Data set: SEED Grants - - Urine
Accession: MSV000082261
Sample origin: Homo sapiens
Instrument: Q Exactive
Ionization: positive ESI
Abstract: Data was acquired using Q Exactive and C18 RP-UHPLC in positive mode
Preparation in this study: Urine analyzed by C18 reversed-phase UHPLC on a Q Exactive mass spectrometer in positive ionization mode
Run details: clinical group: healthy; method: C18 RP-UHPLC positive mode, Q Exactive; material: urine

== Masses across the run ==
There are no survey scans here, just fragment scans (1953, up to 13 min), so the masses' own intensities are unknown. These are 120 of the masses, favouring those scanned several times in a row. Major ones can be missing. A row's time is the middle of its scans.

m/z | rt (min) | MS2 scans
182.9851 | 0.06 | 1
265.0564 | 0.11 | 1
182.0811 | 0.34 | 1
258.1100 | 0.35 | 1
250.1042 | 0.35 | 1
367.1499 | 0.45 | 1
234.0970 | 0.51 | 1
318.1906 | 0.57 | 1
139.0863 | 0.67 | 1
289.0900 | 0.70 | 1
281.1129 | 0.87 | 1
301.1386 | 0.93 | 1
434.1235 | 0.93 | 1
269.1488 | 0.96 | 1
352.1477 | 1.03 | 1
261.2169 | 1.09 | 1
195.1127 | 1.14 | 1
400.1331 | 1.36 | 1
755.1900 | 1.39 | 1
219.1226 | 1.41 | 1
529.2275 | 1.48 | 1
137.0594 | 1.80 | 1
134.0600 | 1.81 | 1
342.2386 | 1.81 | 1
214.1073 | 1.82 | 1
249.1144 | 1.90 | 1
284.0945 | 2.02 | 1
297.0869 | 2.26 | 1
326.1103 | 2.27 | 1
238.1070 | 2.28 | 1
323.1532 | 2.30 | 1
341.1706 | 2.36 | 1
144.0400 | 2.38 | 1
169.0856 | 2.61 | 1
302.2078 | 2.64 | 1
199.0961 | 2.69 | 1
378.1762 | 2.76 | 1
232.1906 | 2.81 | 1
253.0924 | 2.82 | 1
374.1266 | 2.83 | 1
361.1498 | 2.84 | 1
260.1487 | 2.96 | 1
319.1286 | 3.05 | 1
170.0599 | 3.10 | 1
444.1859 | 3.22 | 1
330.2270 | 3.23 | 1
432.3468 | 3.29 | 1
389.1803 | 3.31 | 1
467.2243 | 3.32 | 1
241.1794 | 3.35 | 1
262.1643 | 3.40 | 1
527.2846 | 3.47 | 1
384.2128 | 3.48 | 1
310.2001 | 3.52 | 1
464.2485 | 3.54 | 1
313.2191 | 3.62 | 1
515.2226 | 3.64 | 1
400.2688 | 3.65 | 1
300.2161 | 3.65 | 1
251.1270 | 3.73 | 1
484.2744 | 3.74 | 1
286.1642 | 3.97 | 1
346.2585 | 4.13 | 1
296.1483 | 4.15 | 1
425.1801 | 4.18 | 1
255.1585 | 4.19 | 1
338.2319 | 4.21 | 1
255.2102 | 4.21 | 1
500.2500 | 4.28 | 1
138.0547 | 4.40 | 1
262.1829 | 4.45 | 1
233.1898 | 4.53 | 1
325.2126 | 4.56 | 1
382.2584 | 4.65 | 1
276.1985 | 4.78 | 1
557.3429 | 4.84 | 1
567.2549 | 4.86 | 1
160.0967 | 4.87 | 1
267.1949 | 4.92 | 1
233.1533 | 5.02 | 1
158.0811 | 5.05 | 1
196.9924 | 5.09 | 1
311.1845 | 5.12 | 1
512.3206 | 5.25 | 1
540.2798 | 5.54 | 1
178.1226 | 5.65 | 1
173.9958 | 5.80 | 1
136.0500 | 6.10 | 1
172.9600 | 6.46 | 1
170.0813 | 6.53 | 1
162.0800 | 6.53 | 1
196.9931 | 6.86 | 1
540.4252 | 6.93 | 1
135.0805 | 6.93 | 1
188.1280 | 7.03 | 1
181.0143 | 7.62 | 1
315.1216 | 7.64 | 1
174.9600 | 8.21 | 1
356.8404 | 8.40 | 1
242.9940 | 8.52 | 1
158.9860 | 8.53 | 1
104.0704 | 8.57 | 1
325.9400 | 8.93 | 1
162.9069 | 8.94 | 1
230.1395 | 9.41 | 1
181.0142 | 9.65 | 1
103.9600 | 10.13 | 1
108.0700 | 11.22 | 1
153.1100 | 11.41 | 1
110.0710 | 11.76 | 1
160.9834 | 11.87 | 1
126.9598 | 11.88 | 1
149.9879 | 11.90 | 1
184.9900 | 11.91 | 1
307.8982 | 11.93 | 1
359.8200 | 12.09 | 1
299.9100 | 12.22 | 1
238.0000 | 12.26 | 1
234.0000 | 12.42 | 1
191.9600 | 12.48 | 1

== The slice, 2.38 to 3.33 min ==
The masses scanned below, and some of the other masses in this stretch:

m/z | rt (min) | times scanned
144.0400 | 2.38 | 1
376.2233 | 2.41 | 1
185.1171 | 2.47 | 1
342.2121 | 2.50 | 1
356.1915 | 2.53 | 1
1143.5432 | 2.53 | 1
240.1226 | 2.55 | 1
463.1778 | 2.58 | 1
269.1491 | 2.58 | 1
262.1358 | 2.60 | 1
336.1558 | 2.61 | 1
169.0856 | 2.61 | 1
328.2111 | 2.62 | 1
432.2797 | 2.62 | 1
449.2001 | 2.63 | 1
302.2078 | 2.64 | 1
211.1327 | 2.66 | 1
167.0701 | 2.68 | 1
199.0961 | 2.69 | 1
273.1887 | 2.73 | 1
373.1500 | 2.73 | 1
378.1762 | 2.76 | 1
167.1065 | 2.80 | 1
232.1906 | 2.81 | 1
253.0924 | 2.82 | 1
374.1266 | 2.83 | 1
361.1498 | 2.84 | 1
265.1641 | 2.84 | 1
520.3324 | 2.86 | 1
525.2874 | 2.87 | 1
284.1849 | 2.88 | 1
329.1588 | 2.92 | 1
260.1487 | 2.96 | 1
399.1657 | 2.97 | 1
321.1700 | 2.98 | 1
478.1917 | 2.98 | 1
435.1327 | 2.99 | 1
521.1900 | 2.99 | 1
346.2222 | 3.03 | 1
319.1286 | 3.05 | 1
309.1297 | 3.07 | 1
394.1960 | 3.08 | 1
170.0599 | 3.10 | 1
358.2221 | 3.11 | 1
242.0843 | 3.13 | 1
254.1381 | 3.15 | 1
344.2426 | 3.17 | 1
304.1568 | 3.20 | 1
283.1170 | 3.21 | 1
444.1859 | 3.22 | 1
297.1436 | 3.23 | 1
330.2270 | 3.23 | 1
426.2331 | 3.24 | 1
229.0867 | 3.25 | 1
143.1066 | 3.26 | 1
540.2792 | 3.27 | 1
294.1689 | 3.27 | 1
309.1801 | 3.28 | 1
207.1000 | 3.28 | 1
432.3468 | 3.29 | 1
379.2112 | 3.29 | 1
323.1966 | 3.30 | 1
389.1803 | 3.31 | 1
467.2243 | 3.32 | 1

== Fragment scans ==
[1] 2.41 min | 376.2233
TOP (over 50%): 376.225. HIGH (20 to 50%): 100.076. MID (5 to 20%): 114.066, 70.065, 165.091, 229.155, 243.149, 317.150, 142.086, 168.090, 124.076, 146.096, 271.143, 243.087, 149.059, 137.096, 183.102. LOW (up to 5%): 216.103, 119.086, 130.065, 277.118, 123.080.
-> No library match. Formula candidates: C20H30N3O4+ 0.17. Neutral losses: C3H9N to 317.150. Low-mass fragments fit 146.096 C10H12N+, 142.086 C7H12NO2+, 137.096 C9H13O+, 130.065 C9H8N+, 124.076 C7H10NO+, 119.086 C9H11+, 100.076 C5H10NO+, 70.065 C4H8N+. Possible markers: 70.065 (proline immonium).

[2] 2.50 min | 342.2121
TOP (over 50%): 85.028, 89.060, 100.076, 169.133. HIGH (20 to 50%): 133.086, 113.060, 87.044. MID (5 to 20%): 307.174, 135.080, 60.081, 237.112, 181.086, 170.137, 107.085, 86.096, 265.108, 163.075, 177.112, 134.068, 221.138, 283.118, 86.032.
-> Ion formula C14H32NO8+; adduct and structure open. A better scan would help confirm this. Estimated probability 0.95.
Peaks:
m/z 307.174 C14H27O7+ (H2O + NH3 lost)
m/z 221.138 C10H21O5+ (C4H11NO3 lost)
m/z 181.086 C10H13O3+
m/z 177.112 C8H17O4+ (C6H15NO4 lost)
m/z 163.075 C10H11O2+
m/z 135.080 C9H11O+
m/z 133.086 C6H13O3+
m/z 113.060 C6H9O2+
m/z 107.085 C8H11+
m/z 89.060 C4H9O2+
m/z 87.044 C4H7O2+
m/z 85.028 C4H5O2+

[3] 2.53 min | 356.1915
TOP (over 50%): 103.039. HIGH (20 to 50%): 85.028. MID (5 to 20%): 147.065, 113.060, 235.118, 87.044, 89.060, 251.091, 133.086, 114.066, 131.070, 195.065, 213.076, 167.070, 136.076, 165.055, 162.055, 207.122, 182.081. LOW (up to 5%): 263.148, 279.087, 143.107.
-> Reads as magnesium adduct ion (MgC16H30NO6+). Estimated probability 0.56.

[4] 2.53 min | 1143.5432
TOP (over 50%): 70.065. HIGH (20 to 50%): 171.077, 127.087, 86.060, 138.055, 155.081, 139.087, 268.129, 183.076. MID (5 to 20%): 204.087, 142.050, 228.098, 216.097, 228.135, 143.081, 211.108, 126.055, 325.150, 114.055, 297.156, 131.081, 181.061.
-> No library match. No formula scored well. Low-mass fragments fit 143.081 C6H11N2O2+, 142.050 C6H8NO3+, 139.087 C7H11N2O+, 138.055 C7H8NO2+, 131.081 C5H11N2O2+, 127.087 C6H11N2O+, 114.055 C5H8NO2+, 86.060 C4H8NO+, 70.065 C4H8N+. Possible markers: 70.065 (proline immonium).

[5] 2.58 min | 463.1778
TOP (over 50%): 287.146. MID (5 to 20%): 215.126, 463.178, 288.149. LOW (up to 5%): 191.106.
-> C18H32NaO12+; most likely C18H32O12 as [M+Na]+. No structure assigned. Estimated probability 0.77.
Peaks:
m/z 463.178 C18H32NaO12+ (precursor)
m/z 287.146 C12H24NaO6+ (C6H8O6 lost)
m/z 215.126 C9H20NaO4+

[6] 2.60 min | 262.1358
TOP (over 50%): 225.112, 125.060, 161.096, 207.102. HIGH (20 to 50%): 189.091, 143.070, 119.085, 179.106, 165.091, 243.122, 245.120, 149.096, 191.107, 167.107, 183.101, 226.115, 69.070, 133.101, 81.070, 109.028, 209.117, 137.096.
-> Tentative composition C12H21O6+. The selected precursor is its M+1 isotope peak. Estimated probability 0.68.

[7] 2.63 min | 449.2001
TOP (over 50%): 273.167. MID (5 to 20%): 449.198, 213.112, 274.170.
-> C18H34NaO11+; most likely C18H34O11 as [M+Na]+. No structure assigned. Estimated probability 0.78. Likely class: Organooxygen compounds.
Peaks:
m/z 449.198 C18H34NaO11+ (precursor)
m/z 273.167 C12H26NaO5+ (C6H8O6 lost)
m/z 213.112 C11H17O4+

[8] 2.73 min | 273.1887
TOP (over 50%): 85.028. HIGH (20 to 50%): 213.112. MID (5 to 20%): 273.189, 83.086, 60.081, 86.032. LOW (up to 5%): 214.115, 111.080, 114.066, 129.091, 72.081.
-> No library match. No formula scored well. Low-mass fragments fit 85.028 C4H5O2+, 83.086 C6H11+, 60.081 C3H10N+. Possible markers: 85.028 (the acylcarnitine marker).

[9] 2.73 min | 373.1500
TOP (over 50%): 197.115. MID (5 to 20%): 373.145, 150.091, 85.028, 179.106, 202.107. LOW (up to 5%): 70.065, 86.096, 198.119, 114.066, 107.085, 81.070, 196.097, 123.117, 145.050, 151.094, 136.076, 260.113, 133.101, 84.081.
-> Tentative composition C17H25O9+. This spectrum alone may not be enough to confirm it. Some main peaks are unassigned, so the spectrum may be mixed.

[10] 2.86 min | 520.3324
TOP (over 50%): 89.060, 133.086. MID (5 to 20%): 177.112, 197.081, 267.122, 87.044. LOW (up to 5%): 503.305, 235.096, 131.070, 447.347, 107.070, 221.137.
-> [M+NH4]+, C22H46O12, OCCOCCOCCOCCOCCOCCOCCOCCOCCOCCOCCO, undecaethylene glycol [level 2].
Peaks:
m/z 503.305 C22H47O12+ (NH3 lost)
m/z 177.112 C8H17O4+
m/z 133.086 C6H13O3+
m/z 131.070 C6H11O3+
m/z 89.060 C4H9O2+
m/z 87.044 C4H7O2+

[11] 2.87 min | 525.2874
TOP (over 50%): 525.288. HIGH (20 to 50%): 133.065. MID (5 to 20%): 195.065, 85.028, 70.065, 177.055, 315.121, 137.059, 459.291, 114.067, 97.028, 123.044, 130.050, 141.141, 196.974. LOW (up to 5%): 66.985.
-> Comes out with scan 10, and together they fit one molecule, C22H46O12, as [M+NH4]+ there and [M+Na]+ here. From this scan alone: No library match. No formula scored well. Low-mass fragments fit 130.050 C5H8NO3+, 123.044 C7H7O2+, 97.028 C5H5O2+, 85.028 C4H5O2+, 70.065 C4H8N+. Possible markers: 70.065 (proline immonium).

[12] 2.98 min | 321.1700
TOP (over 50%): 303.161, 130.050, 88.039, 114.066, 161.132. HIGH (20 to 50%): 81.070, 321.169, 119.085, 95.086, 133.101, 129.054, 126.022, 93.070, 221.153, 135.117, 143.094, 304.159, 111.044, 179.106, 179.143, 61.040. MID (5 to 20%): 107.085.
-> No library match. No formula scored well. Low-mass fragments fit 161.132 C12H17+, 135.117 C10H15+, 133.101 C10H13+, 130.050 C5H8NO3+, 119.085 C9H11+, 114.066 C4H8N3O+, 111.044 C6H7O2+, 107.085 C8H11+, 95.086 C7H11+, 93.070 C7H9+, 88.039 C3H6NO2+, 81.070 C6H9+.

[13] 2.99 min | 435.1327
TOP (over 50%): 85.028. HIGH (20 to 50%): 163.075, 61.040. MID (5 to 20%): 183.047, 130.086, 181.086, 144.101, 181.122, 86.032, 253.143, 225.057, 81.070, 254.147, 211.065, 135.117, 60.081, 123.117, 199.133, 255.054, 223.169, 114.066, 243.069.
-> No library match. Formula candidates: C19H23N4O6S+ 0.28. Low-mass fragments fit 135.117 C10H15+, 123.117 C9H15+, 85.028 C4H5O2+, 81.070 C6H9+, 60.081 C3H10N+. Possible markers: 85.028 (the acylcarnitine marker).

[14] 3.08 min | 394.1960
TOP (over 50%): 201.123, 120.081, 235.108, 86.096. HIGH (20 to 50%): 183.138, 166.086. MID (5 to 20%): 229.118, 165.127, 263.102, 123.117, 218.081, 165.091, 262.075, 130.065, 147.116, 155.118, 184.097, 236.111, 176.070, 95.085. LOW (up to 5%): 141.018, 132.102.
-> Tentatively Leu-Phe-Asp, CC(C)CC(N)C(=O)NC(Cc1ccccc1)C(=O)NC(CC(=O)O)C(=O)O or a related isomer (C19H27N3O6, [M+H]+). Estimated probability 0.52.
Peaks:
m/z 263.102 C13H15N2O4+ (C6H13NO2 lost)
m/z 235.108 C12H15N2O3+ (C7H13NO3 lost)
m/z 229.118 C10H17N2O4+ (C9H11NO2 lost)
m/z 218.081 C12H12NO3+ (C7H16N2O3 lost)
m/z 201.123 C9H17N2O3+ (C10H11NO3 lost)
m/z 184.097 C9H14NO3+
m/z 183.138 C11H19O2+
m/z 176.070 C10H10NO2+
m/z 166.086 C9H12NO2+
m/z 165.127 C11H17O+
m/z 165.091 C10H13O2+
m/z 155.118 C8H15N2O+
m/z 147.116 C11H15+
m/z 141.018 C6H5O4+
m/z 132.102 C6H14NO2+
m/z 130.065 C9H8N+
m/z 123.117 C9H15+
m/z 120.081 C8H10N+
m/z 95.085 C7H11+
m/z 86.096 C5H12N+

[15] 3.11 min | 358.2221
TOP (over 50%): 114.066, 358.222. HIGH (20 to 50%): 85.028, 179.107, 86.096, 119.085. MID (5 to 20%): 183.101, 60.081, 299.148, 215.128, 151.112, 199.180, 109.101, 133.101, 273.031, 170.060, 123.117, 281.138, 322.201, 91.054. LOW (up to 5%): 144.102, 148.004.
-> [M+H]+ of CAR 11:2;O2, C18H31NO6 (rule-based lipid annotation).
Peaks:
m/z 358.222 C18H32NO6+ (precursor)
m/z 322.201 C18H28NO4+ (2 H2O lost)
m/z 299.148 C15H23O6+ (C3H9N lost)
m/z 281.138 C15H21O5+
m/z 215.128 C11H19O4+ (C7H13NO2 lost)
m/z 183.101 C10H15O3+ (C8H17NO3 lost)
m/z 179.107 C11H15O2+ (C7H17NO4 lost)
m/z 170.060 C11H8NO+
m/z 151.112 C10H15O+
m/z 144.102 C7H14NO2+
m/z 133.101 C10H13+
m/z 123.117 C9H15+
m/z 119.085 C9H11+
m/z 109.101 C8H13+
m/z 91.054 C7H7+
m/z 86.096 C5H12N+
m/z 85.028 C4H5O2+
m/z 60.081 C3H10N+

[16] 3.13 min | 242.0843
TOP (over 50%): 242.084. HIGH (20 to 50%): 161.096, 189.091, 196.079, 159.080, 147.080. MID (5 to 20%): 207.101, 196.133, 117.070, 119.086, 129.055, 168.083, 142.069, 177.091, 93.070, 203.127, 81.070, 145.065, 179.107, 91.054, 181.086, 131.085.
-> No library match. No formula scored well. Neutral losses: CH2O2 to 196.079, C2H2O3 to 168.083. Low-mass fragments fit 131.085 C10H11+, 129.055 C6H9O3+, 119.086 C9H11+, 117.070 C9H9+, 93.070 C7H9+, 91.054 C7H7+, 81.070 C6H9+. Possible markers: 91.054 (benzyl or tropylium).

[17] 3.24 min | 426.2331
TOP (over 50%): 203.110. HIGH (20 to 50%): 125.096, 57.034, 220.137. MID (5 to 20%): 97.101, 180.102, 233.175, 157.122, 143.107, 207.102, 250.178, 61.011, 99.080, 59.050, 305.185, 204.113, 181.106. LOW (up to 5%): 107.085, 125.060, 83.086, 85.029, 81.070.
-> C18H36NO10+; most likely C18H32O10 as [M+NH4]+. No structure assigned. A better scan would help confirm this. Estimated probability 0.89.
Peaks:
m/z 233.175 C12H25O4+ (C6H11NO6 lost)
m/z 207.102 C12H15O3+
m/z 180.102 C10H14NO2+
m/z 157.122 C9H17O2+
m/z 143.107 C8H15O2+
m/z 125.096 C8H13O+
m/z 125.060 C7H9O2+
m/z 107.085 C8H11+
m/z 99.080 C6H11O+
m/z 97.101 C7H13+
m/z 85.029 C4H5O2+
m/z 83.086 C6H11+
m/z 81.070 C6H9+
m/z 59.050 C3H7O+
m/z 57.034 C3H5O+

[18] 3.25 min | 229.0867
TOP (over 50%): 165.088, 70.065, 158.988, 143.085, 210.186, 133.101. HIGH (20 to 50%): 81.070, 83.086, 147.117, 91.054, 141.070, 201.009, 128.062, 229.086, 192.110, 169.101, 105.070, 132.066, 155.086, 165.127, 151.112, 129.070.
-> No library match. No formula scored well. Neutral losses: C2H2O3 to 155.086, C3H2O3 to 143.085. Low-mass fragments fit 169.101 C13H13+, 155.086 C12H11+, 151.112 C10H15O+, 143.085 C11H11+, 141.070 C11H9+, 129.070 C10H9+, 105.070 C8H9+, 91.054 C7H7+, 81.070 C6H9+, 70.065 C4H8N+. Possible markers: 91.054 (benzyl or tropylium), 70.065 (proline immonium).

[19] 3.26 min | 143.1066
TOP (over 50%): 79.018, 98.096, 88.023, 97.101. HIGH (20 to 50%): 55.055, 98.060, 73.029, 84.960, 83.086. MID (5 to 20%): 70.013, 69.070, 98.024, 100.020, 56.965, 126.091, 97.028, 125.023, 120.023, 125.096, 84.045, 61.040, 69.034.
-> C8H15O2+; most likely C8H14O2 as [M+H]+. No structure assigned. Some main peaks are unassigned, so the spectrum may be mixed.

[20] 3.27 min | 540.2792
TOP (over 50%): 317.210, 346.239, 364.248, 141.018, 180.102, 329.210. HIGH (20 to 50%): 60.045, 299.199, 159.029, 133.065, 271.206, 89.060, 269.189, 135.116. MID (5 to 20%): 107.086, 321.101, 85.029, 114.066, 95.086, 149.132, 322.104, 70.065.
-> Tentative composition C27H42NO10+. Estimated probability 0.59.
Peaks:
m/z 364.248 C21H34NO4+ (C6H8O6 lost)
m/z 346.239 C21H32NO3+ (C6H10O7 lost)
m/z 329.210 C21H29O3+
m/z 317.210 C20H29O3+
m/z 299.199 C20H27O2+
m/z 271.206 C19H27O+
m/z 269.189 C19H25O+
m/z 180.102 C10H14NO2+
m/z 159.029 C6H7O5+
m/z 149.132 C11H17+
m/z 141.018 C6H5O4+
m/z 135.116 C10H15+
m/z 133.065 C9H9O+
m/z 107.086 C8H11+
m/z 95.086 C7H11+
m/z 89.060 C4H9O2+
m/z 85.029 C4H5O2+
m/z 70.065 C4H8N+
m/z 60.045 C2H6NO+

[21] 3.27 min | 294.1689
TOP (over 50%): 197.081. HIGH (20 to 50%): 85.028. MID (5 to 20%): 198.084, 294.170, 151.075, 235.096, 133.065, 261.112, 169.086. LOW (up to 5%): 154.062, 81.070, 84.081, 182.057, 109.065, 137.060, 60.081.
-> Tentative composition C16H24NO4+. Estimated probability 0.63.
Peaks:
m/z 294.170 C16H24NO4+ (precursor)
m/z 235.096 C13H15O4+ (C3H9N lost)
m/z 197.081 C10H13O4+ (C6H11N lost)
m/z 169.086 C9H13O3+ (C7H11NO lost)
m/z 151.075 C9H11O2+ (C7H13NO2 lost)
m/z 133.065 C9H9O+ (C7H15NO3 lost)
m/z 85.028 C4H5O2+

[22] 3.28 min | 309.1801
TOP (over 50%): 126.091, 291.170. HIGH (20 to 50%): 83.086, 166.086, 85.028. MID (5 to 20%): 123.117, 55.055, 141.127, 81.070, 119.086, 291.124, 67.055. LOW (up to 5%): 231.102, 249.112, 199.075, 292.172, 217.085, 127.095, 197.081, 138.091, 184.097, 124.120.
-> Tentative composition C16H25N2O4+. This spectrum alone may not be enough to confirm it. Estimated probability 0.63.
Peaks:
m/z 291.170 C16H23N2O3+ (H2O lost)
m/z 249.112 C14H17O4+ (C2H8N2 lost)
m/z 231.102 C14H15O3+
m/z 199.075 C13H11O2+
m/z 166.086 C9H12NO2+ (C7H13NO2 lost)
m/z 141.127 C9H17O+ (C7H8N2O3 lost)
m/z 126.091 C7H12NO+ (C9H13NO3 lost)
m/z 123.117 C9H15+ (C7H10N2O4 lost)
m/z 119.086 C9H11+ (C7H14N2O4 lost)
m/z 85.028 C4H5O2+
m/z 83.086 C6H11+
m/z 81.070 C6H9+
m/z 67.055 C5H7+
m/z 55.055 C4H7+

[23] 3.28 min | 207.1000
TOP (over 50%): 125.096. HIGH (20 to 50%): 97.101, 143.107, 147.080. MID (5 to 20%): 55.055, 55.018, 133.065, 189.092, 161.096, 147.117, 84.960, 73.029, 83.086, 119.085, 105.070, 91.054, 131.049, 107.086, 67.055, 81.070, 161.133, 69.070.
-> C12H15O3+; most likely C12H14O3 as [M+H]+. No structure assigned. Estimated probability 0.74.
Peaks:
m/z 189.092 C12H13O2+ (H2O lost)
m/z 161.096 C11H13O+ (CH2O2 lost)
m/z 147.080 C10H11O+ (C2H4O2 lost)
m/z 133.065 C9H9O+ (C3H6O2 lost)
m/z 131.049 C9H7O+ (C3H8O2 lost)
m/z 125.096 C8H13O+ (C4H2O2 lost)
m/z 119.085 C9H11+ (C3H4O3 lost)
m/z 107.086 C8H11+ (C4H4O3 lost)
m/z 105.070 C8H9+ (C4H6O3 lost)
m/z 91.054 C7H7+ (C5H8O3 lost)
m/z 83.086 C6H11+ (C6H4O3 lost)
m/z 81.070 C6H9+ (C6H6O3 lost)
m/z 73.029 C3H5O2+ (C9H10O lost)
m/z 69.070 C5H9+ (C7H6O3 lost)
m/z 67.055 C5H7+ (C7H8O3 lost)
m/z 55.055 C4H7+ (C8H8O3 lost)
m/z 55.018 C3H3O+ (C9H12O2 lost)

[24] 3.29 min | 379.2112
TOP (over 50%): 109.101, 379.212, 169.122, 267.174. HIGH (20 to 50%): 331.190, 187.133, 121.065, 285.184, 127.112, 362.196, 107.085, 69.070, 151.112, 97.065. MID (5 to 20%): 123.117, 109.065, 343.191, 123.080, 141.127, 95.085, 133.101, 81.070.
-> Likely 18-hydroxycortisol, CC12CCC(=O)C=C1CCC1C2C(O)CC2(CO)C1CCC2(O)C(=O)CO or a close isomer (C21H30O6, [M+H]+). Estimated probability 0.74.
Structure candidates for C21H30O6 [M+H]+, most likely first:
18-hydroxycortisol, CC12CCC(=O)C=C1CCC1C2C(O)CC2(CO)C1CCC2(O)C(=O)CO: 6%
CC12CCC(=O)C=C1CCC1C2C(O)CC23COC(O)(CO)C2(O)CCC13: 4%
none of these: 90%
Peaks:
m/z 379.212 C21H31O6+ (precursor)
m/z 343.191 C21H27O4+ (2 H2O lost)
m/z 331.190 C20H27O4+ (CH4O2 lost)
m/z 285.184 C19H25O2+ (C2H6O4 lost)
m/z 267.174 C19H23O+
m/z 187.133 C10H19O3+ (C11H12O3 lost)
m/z 169.122 C10H17O2+
m/z 151.112 C10H15O+
m/z 141.127 C9H17O+
m/z 133.101 C10H13+
m/z 127.112 C8H15O+
m/z 123.117 C9H15+
m/z 123.080 C8H11O+
m/z 121.065 C8H9O+
m/z 109.101 C8H13+
m/z 109.065 C7H9O+
m/z 107.085 C8H11+
m/z 97.065 C6H9O+
m/z 95.085 C7H11+
m/z 81.070 C6H9+
m/z 69.070 C5H9+

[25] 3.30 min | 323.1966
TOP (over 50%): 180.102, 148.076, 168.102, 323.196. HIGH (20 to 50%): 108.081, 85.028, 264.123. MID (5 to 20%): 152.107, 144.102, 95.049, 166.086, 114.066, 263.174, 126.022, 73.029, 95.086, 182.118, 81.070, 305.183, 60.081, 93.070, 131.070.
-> C17H27N2O4+; most likely C17H26N2O4 as [M+H]+. No structure assigned. Estimated probability 0.72.
Peaks:
m/z 323.196 C17H27N2O4+ (precursor)
m/z 264.123 C14H18NO4+ (C3H9N lost)
m/z 263.174 C15H23N2O2+ (C2H4O2 lost)
m/z 182.118 C10H16NO2+ (C7H11NO2 lost)
m/z 180.102 C10H14NO2+ (C7H13NO2 lost)
m/z 168.102 C9H14NO2+ (C8H13NO2 lost)
m/z 166.086 C9H12NO2+ (C8H15NO2 lost)
m/z 152.107 C9H14NO+ (C8H13NO3 lost)
m/z 148.076 C9H10NO+ (C8H17NO3 lost)
m/z 144.102 C7H14NO2+ (C10H13NO2 lost)
m/z 131.070 C6H11O3+ (C11H16N2O lost)
m/z 108.081 C7H10N+
m/z 95.086 C7H11+
m/z 95.049 C6H7O+
m/z 93.070 C7H9+
m/z 85.028 C4H5O2+
m/z 81.070 C6H9+
m/z 73.029 C3H5O2+
m/z 60.081 C3H10N+

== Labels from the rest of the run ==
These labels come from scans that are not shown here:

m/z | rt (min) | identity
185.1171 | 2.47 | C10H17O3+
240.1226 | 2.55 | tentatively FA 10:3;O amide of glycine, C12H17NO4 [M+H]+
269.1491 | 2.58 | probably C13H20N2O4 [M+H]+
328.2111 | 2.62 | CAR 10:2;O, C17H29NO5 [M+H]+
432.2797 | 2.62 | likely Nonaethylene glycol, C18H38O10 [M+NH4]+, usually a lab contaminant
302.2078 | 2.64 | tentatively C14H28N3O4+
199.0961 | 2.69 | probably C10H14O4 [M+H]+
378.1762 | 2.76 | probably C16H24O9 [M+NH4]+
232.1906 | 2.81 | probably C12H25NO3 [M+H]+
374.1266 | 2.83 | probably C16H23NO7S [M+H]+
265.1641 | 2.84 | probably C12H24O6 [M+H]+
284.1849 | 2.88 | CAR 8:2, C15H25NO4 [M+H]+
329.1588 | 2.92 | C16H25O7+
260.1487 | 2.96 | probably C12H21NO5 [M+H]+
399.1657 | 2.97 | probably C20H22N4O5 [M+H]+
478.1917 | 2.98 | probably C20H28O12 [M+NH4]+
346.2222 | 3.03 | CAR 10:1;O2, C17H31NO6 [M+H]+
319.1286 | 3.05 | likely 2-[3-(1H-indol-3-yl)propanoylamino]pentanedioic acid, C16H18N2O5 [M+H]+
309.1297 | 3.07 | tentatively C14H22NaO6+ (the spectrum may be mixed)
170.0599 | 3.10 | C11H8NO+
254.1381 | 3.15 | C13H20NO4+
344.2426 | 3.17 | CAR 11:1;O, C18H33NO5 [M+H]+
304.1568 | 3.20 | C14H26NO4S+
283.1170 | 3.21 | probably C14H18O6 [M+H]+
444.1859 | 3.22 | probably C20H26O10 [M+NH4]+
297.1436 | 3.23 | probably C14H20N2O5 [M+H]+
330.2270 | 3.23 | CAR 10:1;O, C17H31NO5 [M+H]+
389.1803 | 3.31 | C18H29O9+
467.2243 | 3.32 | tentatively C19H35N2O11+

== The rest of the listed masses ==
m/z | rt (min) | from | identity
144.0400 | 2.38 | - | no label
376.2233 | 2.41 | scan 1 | no label
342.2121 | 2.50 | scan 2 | probably C14H32NO8+
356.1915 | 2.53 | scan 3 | probably a magnesium adduct ion
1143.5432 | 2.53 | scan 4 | no label
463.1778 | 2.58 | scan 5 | probably C18H32O12 [M+Na]+
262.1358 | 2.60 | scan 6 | perhaps an isotope peak of C12H21O6+
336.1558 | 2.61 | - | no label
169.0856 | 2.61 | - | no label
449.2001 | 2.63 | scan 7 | probably C18H34O11 [M+Na]+
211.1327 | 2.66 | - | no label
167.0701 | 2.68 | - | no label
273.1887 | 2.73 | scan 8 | no label
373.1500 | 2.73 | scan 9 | tentatively C17H25O9+ (the spectrum may be mixed)
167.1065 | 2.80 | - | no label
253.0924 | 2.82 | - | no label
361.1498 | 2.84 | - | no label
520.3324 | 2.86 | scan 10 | putatively undecaethylene glycol, C22H46O12 [M+NH4]+, usually a lab contaminant
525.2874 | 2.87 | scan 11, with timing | probably [M+Na]+ of the molecule that gives 520.3324 (putatively undecaethylene glycol), usually a lab contaminant
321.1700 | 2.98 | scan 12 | no label
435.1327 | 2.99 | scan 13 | no label
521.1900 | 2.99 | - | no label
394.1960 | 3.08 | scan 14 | tentatively Leu-Phe-Asp or an isomer, C19H27N3O6 [M+H]+
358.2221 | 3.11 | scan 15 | CAR 11:2;O2, C18H31NO6 [M+H]+
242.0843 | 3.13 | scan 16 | no label
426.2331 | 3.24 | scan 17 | probably C18H32O10 [M+NH4]+
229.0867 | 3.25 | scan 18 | no label
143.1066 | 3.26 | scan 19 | probably C8H14O2 [M+H]+ (the spectrum may be mixed)
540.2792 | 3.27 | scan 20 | tentatively C27H42NO10+
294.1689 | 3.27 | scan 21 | tentatively C16H24NO4+
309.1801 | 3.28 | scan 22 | tentatively C16H25N2O4+
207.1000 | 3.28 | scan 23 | probably C12H14O3 [M+H]+
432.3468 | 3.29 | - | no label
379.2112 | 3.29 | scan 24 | likely 18-hydroxycortisol or an isomer, C21H30O6 [M+H]+
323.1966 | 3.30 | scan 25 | probably C17H26N2O4 [M+H]+

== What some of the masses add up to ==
- At 2.86 min, 2 masses probably come from one molecule, putatively undecaethylene glycol (C22H46O12), usually a lab contaminant: 520.3324 [M+NH4]+ and 525.2874 [M+Na]+.